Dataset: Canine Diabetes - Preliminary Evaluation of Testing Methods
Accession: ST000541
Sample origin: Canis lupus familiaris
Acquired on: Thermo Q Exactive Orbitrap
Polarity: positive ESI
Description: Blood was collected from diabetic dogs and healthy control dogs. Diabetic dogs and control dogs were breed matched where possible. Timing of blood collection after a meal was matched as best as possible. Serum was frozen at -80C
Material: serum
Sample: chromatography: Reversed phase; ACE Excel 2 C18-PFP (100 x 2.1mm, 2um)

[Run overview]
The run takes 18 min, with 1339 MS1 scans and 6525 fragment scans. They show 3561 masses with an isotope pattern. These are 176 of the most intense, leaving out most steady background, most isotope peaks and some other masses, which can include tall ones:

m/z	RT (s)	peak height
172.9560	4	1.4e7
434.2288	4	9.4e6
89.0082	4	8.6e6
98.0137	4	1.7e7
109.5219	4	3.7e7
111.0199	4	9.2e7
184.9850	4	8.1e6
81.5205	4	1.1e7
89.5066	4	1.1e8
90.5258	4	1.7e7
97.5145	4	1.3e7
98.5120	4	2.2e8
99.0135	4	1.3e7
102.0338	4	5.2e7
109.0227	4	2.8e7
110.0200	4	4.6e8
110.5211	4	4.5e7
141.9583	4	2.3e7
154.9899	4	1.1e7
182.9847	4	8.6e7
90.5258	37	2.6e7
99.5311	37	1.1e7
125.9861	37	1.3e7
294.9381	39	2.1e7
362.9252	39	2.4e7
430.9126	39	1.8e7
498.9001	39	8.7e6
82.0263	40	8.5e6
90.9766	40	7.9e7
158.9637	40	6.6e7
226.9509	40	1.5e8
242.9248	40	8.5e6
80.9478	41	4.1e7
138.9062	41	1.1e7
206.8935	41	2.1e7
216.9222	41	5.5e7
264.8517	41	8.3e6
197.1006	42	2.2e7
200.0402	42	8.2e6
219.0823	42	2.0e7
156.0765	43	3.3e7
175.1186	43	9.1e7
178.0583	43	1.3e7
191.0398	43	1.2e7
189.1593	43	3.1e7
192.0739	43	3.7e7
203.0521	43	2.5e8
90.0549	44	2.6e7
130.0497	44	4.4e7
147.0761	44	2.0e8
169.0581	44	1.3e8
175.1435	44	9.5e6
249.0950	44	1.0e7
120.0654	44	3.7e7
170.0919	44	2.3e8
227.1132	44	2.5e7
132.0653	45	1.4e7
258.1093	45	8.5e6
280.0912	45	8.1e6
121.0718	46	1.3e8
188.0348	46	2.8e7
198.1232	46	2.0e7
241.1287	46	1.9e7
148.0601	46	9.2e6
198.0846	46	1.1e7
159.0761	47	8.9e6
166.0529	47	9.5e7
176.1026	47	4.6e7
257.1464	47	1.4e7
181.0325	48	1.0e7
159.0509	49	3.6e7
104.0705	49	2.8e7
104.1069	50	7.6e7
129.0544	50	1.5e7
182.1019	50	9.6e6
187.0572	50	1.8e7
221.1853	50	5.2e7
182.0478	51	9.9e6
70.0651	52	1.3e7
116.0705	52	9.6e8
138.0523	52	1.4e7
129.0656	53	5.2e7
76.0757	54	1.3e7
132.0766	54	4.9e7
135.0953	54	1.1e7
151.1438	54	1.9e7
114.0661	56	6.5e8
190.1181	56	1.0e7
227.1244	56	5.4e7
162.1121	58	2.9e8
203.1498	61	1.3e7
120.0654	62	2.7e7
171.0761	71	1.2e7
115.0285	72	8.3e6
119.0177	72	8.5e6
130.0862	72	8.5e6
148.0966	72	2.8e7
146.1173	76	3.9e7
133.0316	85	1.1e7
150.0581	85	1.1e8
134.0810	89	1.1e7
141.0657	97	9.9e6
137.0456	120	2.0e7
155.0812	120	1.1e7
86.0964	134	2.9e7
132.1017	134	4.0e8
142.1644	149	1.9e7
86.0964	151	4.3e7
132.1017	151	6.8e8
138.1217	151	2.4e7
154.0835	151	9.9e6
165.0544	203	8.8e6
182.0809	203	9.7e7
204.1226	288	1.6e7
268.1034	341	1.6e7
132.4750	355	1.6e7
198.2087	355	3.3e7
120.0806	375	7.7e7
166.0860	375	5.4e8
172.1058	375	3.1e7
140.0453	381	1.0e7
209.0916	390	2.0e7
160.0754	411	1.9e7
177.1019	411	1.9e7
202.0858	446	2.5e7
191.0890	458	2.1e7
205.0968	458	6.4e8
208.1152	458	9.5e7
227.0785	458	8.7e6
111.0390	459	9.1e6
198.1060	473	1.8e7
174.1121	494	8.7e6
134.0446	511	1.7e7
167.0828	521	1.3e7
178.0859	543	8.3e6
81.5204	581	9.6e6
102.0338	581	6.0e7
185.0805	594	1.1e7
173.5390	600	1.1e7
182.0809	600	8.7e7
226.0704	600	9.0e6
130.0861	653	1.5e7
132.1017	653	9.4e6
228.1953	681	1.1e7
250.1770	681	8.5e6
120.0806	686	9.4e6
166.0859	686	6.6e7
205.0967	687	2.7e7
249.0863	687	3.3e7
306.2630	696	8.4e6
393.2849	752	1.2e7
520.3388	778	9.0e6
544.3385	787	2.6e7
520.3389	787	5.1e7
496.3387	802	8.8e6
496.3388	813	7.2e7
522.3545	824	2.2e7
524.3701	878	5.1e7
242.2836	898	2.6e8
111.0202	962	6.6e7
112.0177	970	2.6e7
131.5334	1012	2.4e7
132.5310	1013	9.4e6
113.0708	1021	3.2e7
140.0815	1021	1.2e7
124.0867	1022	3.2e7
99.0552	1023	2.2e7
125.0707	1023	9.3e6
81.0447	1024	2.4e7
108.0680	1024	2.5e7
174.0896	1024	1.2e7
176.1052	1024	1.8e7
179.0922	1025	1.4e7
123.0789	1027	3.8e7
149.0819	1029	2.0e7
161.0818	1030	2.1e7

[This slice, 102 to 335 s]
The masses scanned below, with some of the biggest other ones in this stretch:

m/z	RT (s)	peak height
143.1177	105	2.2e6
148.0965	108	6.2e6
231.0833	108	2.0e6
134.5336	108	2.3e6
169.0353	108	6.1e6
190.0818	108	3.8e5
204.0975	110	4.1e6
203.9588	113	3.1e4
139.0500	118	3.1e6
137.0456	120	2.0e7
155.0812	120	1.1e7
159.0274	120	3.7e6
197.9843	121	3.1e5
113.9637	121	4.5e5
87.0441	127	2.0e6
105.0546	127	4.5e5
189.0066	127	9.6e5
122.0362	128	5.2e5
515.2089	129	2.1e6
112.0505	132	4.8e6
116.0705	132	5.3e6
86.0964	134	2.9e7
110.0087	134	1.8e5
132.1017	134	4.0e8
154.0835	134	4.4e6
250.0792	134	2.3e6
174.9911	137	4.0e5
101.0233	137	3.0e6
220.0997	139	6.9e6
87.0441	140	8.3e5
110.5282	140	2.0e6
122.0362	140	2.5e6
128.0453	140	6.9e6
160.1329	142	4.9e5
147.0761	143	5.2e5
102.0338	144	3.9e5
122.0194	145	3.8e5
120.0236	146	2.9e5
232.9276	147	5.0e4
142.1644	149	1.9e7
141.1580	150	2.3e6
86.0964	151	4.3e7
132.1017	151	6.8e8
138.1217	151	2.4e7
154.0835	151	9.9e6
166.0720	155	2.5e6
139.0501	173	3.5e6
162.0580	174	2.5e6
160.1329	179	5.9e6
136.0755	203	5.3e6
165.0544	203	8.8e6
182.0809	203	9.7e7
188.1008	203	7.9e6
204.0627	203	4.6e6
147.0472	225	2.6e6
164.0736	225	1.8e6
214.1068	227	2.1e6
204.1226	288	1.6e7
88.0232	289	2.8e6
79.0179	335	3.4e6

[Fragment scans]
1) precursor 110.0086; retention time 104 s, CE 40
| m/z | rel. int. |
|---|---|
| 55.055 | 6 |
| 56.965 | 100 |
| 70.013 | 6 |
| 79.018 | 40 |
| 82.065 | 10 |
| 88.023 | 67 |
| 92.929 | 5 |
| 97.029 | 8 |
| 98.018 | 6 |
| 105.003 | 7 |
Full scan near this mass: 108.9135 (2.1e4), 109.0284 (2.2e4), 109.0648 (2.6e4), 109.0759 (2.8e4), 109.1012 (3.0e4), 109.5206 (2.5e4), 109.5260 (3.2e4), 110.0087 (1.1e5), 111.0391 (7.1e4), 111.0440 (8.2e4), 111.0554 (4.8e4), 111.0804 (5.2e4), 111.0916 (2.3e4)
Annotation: Not annotated. The spectrum may be mixed.

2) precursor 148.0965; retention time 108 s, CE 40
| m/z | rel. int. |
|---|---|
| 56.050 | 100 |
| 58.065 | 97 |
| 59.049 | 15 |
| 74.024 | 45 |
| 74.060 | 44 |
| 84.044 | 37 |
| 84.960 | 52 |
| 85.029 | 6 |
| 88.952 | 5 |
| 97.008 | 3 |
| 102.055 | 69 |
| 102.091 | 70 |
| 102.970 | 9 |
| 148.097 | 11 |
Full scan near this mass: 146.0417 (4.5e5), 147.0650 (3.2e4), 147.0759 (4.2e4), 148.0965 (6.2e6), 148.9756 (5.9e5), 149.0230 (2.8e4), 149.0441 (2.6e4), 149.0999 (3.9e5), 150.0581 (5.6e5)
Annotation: Composition C6H14NO3+; not identified further. Likely class: Carboxylic acids and derivatives.
Peak formulas, by exact mass: 148.097 = precursor; 102.091 = C5H12NO+ (loss of CH2O2); 102.055 = C4H8NO2+ (loss of C2H6O); 85.029 = C4H5O2+; 84.044 = C4H6NO+; 74.060 = C3H8NO+ (loss of C3H6O2); 74.024 = C2H4NO2+ (loss of C4H10O); 59.049 = C3H7O+ (loss of C3H7NO2); 58.065 = C3H8N+ (loss of C3H6O3); 56.050 = C3H6N+ (loss of C3H8O3)

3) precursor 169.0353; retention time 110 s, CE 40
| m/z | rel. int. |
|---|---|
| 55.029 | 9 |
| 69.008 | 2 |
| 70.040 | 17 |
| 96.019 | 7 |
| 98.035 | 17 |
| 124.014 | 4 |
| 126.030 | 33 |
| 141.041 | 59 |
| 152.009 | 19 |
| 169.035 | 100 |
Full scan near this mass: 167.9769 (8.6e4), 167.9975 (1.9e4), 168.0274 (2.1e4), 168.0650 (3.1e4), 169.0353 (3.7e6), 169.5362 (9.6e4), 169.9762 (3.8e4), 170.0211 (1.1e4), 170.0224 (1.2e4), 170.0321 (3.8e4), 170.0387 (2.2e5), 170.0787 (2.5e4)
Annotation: Neutral formula C5H4N4O3 ([M+H]+); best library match Uric acid, SMILES O=c1[nH]c(=O)c2[nH]c(=O)[nH]c2[nH]1. Isomers are not excluded. Class: Imidazopyrimidines.
Peak formulas, by exact mass: 169.035 = precursor; 141.041 = C4H5N4O2+ (loss of CO); 126.030 = C4H4N3O2+ (loss of HNCO); 124.014 = C4H2N3O2+ (loss of CH3NO); 98.035 = C3H4N3O+ (loss of C2HNO2); 96.019 = C3H2N3O+ (loss of C2H3NO2); 69.008 = C2HN2O+ (loss of C3H4N2O2); 55.029 = C2H3N2+ (loss of C3H2N2O3)

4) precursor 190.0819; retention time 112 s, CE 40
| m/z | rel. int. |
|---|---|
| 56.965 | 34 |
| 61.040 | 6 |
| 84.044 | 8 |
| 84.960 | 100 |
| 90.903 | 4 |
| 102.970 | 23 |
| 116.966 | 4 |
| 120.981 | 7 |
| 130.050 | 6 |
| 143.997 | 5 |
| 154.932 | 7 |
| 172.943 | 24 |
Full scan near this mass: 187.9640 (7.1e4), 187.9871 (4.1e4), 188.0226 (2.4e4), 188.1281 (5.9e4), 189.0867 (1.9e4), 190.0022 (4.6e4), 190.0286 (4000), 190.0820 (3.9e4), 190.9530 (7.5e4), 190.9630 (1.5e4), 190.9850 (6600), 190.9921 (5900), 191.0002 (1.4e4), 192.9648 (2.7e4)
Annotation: No confident match or formula. The spectrum may be mixed.

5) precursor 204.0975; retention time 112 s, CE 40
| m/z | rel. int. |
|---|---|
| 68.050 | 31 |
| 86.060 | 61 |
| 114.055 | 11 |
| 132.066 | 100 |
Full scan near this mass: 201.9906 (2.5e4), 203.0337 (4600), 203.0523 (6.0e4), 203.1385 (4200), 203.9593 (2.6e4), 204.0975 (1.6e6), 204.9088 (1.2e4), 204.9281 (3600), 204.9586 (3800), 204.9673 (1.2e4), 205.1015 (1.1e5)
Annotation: Composition C7H14N3O4+; not identified further. Likely class: Carboxylic acids and derivatives.
Peak formulas, by exact mass: 132.066 = C5H10NO3+ (loss of C2H4N2O); 114.055 = C5H8NO2+ (loss of C2H6N2O2); 86.060 = C4H8NO+ (loss of C3H6N2O3); 68.050 = C4H6N+ (loss of C3H8N2O4)

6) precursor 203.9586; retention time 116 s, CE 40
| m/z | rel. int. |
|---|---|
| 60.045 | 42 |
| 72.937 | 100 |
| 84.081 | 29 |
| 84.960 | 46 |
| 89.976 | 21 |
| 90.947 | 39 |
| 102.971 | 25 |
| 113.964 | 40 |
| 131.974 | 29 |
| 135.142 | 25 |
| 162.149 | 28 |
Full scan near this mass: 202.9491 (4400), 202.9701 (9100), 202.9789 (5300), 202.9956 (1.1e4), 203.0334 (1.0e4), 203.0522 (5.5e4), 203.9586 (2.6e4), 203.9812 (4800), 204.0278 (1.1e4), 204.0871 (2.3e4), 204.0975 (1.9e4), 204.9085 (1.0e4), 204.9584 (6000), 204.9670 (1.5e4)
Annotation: Reads as inorganic or metal-containing ion. The spectrum may be mixed.

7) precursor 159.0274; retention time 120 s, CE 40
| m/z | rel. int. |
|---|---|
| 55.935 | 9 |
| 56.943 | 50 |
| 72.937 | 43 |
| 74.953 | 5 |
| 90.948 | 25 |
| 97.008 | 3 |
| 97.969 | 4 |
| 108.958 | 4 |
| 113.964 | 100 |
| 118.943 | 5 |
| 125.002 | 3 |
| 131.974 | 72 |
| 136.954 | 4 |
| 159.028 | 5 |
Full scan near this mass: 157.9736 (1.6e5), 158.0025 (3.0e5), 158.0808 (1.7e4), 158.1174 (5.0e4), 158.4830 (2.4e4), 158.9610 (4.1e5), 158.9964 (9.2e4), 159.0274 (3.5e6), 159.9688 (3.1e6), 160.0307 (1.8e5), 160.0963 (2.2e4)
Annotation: Reads as inorganic or metal-containing ion.

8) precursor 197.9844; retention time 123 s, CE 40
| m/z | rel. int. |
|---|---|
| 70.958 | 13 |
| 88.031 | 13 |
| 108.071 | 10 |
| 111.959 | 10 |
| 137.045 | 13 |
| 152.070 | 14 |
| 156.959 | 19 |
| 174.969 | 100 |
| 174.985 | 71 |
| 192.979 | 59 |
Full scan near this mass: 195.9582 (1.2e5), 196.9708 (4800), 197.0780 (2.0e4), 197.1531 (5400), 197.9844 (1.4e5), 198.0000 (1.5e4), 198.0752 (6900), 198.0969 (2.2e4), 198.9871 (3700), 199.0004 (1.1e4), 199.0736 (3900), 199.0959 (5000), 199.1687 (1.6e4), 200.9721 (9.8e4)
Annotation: Reads as inorganic or metal-containing ion.

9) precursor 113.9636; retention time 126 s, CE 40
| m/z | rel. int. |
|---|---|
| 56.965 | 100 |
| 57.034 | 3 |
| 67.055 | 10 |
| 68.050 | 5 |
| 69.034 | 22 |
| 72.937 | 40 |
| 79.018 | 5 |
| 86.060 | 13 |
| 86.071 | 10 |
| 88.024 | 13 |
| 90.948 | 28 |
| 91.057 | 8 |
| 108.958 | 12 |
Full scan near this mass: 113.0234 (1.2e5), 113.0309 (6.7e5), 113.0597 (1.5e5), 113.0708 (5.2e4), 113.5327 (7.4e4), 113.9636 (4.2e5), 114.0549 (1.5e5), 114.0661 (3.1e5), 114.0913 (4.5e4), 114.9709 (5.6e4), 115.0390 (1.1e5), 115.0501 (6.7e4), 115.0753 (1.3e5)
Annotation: Likely iron adduct ion: FeC2H4NO+. A better scan would help confirm this. The spectrum may be mixed.

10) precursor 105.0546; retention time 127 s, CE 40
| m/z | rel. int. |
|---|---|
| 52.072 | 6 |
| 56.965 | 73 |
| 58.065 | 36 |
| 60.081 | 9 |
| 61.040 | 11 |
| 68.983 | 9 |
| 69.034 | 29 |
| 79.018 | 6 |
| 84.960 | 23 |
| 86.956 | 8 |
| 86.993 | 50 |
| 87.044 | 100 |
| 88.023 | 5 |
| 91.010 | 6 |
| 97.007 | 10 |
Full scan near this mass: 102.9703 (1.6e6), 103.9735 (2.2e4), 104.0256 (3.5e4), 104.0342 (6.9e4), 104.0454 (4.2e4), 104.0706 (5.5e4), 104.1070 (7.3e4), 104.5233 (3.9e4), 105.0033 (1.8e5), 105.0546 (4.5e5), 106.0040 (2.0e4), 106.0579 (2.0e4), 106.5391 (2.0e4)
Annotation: C4H9O3+; most likely C4H8O3 as [M+H]+. No structure assigned.

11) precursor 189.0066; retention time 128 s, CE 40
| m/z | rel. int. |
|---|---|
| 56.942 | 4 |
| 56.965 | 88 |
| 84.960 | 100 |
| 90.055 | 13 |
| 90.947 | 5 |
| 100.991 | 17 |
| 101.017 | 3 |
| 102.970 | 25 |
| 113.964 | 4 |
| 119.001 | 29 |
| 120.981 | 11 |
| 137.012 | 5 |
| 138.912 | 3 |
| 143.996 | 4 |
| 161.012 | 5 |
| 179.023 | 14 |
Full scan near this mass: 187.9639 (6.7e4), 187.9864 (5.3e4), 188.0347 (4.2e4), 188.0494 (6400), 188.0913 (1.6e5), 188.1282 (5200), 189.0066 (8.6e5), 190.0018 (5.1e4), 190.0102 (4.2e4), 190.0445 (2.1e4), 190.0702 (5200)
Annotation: Likely calcium adduct ion: CaC5H9O5+.

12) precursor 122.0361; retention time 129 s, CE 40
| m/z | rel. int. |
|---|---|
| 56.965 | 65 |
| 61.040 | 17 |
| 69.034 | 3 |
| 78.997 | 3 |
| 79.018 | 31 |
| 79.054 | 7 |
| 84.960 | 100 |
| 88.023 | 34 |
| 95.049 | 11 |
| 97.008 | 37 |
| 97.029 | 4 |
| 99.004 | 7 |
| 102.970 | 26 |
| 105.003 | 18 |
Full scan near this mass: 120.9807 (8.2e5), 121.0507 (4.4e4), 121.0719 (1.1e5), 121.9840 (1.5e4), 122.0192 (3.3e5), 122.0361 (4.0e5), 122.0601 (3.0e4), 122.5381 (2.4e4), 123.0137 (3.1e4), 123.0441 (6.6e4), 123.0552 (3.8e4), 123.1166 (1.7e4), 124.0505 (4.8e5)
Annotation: Not annotated. The spectrum may be mixed.

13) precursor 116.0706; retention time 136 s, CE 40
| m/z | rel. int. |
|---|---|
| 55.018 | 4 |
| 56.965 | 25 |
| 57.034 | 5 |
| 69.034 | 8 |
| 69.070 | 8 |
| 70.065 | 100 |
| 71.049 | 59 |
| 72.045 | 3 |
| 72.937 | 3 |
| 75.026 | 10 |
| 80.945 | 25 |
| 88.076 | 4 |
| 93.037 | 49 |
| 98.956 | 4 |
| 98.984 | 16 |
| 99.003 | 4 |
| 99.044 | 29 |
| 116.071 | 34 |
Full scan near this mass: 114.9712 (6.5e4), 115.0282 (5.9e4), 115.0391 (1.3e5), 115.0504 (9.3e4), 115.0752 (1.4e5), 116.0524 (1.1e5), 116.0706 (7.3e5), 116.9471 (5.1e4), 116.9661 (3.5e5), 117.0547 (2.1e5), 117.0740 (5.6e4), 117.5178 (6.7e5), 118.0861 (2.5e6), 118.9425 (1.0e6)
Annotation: Tentative composition C5H10NO2+.
Peak formulas, by exact mass: 116.071 = precursor; 99.044 = C5H7O2+ (loss of NH3); 71.049 = C4H7O+ (loss of CH3NO); 70.065 = C4H8N+ (loss of CH2O2); 69.034 = C4H5O+ (loss of CH5NO); 57.034 = C3H5O+ (loss of C2H5NO); 55.018 = C3H3O+ (loss of C2H7NO)

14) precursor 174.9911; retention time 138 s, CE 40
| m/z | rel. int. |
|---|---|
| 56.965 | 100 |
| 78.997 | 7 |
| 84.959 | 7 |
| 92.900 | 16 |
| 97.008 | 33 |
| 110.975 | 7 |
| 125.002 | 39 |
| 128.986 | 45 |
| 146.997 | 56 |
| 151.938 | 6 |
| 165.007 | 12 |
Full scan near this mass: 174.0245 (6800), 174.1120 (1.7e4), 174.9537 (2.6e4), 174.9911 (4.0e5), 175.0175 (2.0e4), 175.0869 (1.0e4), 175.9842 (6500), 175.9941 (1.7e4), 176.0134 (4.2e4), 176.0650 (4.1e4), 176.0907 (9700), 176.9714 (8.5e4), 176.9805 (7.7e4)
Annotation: Reads as inorganic or metal-containing ion.

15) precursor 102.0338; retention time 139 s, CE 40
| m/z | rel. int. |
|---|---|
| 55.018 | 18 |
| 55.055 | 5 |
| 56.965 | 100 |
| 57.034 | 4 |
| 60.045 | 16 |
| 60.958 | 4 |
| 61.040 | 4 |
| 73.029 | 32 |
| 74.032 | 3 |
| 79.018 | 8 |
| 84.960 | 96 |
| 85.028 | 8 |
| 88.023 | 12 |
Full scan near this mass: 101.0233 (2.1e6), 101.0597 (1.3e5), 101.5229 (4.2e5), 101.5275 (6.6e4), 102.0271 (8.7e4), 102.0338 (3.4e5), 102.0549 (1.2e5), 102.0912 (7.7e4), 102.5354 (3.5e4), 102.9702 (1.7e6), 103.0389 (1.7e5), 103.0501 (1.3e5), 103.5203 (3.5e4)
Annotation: Unknown. The spectrum may be mixed.

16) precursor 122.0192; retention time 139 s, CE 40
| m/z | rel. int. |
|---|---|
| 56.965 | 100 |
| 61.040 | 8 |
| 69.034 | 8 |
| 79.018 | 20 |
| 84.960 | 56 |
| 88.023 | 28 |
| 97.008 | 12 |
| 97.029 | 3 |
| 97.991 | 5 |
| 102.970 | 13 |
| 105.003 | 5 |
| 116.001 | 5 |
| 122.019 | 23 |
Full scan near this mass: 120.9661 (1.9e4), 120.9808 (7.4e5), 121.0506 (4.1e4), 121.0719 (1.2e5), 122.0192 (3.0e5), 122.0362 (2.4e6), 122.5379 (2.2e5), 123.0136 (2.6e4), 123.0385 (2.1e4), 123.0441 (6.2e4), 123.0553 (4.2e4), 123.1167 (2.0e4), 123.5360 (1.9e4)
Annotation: No confident match or formula. The spectrum may be mixed.

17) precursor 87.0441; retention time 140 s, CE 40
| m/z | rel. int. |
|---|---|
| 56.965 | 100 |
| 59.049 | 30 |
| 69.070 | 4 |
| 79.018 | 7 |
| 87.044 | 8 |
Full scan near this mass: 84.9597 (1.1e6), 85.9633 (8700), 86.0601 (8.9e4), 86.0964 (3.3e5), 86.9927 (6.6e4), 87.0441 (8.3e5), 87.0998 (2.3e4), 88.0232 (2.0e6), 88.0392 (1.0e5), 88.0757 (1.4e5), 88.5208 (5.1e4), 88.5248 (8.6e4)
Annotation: C4H7O2+; most likely C4H6O2 as [M+H]+. No structure assigned. Much of the strong signal is not assigned to this ion.

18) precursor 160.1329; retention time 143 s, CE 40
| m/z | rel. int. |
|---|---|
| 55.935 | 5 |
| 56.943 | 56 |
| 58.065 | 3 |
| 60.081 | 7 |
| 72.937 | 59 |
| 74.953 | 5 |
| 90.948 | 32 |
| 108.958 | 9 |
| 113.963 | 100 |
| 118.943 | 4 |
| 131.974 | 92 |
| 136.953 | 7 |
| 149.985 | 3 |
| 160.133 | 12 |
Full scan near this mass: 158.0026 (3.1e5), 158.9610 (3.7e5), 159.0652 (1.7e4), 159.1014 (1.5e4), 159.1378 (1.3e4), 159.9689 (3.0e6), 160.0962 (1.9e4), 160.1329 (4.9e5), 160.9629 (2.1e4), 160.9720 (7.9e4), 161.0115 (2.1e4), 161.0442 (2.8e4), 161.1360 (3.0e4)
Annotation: Tentative composition C8H18NO2+. Much of the strong signal is not assigned to this ion. The spectrum may be mixed.

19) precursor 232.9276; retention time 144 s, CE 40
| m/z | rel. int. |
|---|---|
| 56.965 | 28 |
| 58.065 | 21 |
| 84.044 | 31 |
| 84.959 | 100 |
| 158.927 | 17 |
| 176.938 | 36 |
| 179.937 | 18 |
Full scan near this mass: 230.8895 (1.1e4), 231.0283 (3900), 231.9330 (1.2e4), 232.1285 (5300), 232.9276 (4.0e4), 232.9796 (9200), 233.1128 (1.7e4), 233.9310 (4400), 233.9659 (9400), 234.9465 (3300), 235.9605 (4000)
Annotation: Mass differences fit C2H2O3 to 158.927.

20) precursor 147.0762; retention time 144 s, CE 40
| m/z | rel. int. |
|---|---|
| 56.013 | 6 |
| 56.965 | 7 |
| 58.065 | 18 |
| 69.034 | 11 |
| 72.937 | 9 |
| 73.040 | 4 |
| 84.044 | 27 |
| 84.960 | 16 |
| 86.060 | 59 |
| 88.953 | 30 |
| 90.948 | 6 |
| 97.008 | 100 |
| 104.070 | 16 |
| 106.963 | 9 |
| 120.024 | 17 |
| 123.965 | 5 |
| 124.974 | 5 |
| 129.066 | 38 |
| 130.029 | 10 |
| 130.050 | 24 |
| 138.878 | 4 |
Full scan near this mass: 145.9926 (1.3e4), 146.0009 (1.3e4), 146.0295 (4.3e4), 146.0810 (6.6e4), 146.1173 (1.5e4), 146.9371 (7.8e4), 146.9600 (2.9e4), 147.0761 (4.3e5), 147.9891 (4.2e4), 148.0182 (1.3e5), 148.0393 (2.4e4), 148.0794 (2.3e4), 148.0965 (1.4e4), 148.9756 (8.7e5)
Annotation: Tentatively beta-Ureidoisobutyric acid, CC(CNC(N)=O)C(=O)O (C5H10N2O3, [M+H]+). Likely class: Carboxylic acids and derivatives.
Chance of each structure for C5H10N2O3 [M+H]+: 57% beta-Ureidoisobutyric acid, CC(CNC(N)=O)C(=O)O; 3% CC(O)C(=O)CNC(N)=O (in silico); 3% CC1(O)CNC(=O)NC1O (in silico); 37% other
Peak formulas, by exact mass: 130.050 = C5H8NO3+ (loss of NH3); 129.066 = C5H9N2O2+ (loss of H2O); 104.070 = C4H10NO2+ (loss of HNCO); 86.060 = C4H8NO+ (loss of CH3NO2); 84.044 = C4H6NO+ (loss of CH5NO2); 73.040 = C2H5N2O+ (loss of C3H6O2); 69.034 = C4H5O+ (loss of CH6N2O2); 58.065 = C3H8N+ (loss of C2H3NO3); 56.013 = C2H2NO+ (loss of C3H9NO2)

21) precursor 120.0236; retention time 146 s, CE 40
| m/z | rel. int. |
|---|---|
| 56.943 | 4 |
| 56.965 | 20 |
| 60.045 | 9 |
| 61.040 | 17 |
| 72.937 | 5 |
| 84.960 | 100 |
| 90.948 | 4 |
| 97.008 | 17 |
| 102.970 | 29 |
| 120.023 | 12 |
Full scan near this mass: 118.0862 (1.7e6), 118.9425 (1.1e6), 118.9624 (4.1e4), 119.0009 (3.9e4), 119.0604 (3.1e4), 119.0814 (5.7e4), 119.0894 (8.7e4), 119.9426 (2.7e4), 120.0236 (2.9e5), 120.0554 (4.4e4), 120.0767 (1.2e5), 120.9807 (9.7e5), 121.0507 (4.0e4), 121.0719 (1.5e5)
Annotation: Reads as inorganic or metal-containing ion.

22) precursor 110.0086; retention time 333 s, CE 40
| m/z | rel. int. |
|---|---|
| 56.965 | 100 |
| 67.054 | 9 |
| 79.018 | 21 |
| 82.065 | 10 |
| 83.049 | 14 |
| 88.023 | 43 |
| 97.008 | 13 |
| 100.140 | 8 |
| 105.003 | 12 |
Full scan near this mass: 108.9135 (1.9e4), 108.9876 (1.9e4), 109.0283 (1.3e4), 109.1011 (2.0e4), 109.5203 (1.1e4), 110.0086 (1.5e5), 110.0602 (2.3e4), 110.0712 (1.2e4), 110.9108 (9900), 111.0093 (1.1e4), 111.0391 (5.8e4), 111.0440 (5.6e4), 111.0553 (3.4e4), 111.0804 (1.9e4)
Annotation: No annotation.

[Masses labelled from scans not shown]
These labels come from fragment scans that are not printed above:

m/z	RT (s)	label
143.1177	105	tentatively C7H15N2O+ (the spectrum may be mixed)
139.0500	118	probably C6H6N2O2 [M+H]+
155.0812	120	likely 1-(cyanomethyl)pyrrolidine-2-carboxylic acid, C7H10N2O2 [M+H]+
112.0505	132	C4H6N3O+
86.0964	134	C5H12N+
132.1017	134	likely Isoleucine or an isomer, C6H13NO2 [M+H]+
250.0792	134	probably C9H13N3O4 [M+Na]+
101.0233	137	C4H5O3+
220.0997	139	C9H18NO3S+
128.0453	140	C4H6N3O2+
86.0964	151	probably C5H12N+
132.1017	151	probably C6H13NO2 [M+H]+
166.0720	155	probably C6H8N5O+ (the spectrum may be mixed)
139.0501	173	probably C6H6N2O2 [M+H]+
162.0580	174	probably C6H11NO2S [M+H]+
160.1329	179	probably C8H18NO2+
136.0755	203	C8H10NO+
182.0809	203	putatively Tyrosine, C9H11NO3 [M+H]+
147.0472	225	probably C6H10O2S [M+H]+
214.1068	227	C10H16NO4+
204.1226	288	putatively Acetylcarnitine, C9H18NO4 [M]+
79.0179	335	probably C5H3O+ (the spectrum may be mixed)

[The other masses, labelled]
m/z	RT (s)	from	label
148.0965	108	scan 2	C6H14NO3+
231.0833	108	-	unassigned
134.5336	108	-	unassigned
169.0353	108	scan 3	putatively Uric acid, C5H4N4O3 [M+H]+
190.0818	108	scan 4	unassigned
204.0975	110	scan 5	C7H14N3O4+
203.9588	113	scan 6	probably an inorganic or metal-containing ion
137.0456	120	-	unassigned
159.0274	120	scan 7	probably an inorganic or metal-containing ion
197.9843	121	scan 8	probably an inorganic or metal-containing ion
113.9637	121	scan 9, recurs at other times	probably an iron adduct ion (perhaps background, or a peak's tail)
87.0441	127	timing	probably [M+H-H2O]+ of the molecule that gives 105.0546 (C4H8O3)
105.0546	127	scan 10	probably C4H8O3 [M+H]+
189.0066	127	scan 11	probably a calcium adduct ion
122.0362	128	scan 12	unassigned
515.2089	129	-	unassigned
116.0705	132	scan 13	tentatively C5H10NO2+
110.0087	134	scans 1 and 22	unassigned
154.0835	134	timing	probably [M+Na]+ of the molecule that gives 132.1017 (likely Isoleucine or an isomer)
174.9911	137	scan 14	probably an inorganic or metal-containing ion
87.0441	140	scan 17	probably C4H6O2 [M+H]+ (the spectrum may be mixed)
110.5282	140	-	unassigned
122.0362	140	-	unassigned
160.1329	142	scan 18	tentatively C8H18NO2+ (the spectrum may be mixed)
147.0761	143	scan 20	tentatively beta-Ureidoisobutyric acid, C5H10N2O3 [M+H]+
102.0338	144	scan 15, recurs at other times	unassigned (perhaps background, or a peak's tail)
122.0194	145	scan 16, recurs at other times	unassigned (perhaps background, or a peak's tail)
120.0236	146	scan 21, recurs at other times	probably an inorganic or metal-containing ion (perhaps background, or a peak's tail)
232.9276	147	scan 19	unassigned
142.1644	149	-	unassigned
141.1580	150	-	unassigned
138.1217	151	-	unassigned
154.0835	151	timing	probably [M+Na]+ of the molecule that gives 132.1017 (C6H13NO2)
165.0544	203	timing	probably [M+H-NH3]+ of the molecule that gives 182.0809 (putatively Tyrosine)
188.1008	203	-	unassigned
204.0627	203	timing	probably [M+Na]+ of the molecule that gives 182.0809 (putatively Tyrosine)
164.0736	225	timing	probably [M+NH4]+ of the molecule that gives 147.0472 (C6H10O2S)
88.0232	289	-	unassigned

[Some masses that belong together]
- At 127 s, 2 masses probably come from one molecule, C4H8O3: 105.0546 [M+H]+ and 87.0441 [M+H-H2O]+.
- At 134 s, 2 masses probably come from one molecule, likely Isoleucine or an isomer (C6H13NO2): 132.1017 [M+H]+ and 154.0835 [M+Na]+.
- At 151 s, 2 masses probably come from one molecule, C6H13NO2: 132.1017 [M+H]+ and 154.0835 [M+Na]+.
- At 203 s, 3 masses probably come from one molecule, putatively Tyrosine (C9H11NO3): 182.0809 [M+H]+, 204.0627 [M+Na]+ and 165.0544 [M+H-NH3]+.
- At 225 s, 2 masses probably come from one molecule, C6H10O2S: 147.0472 [M+H]+ and 164.0736 [M+NH4]+.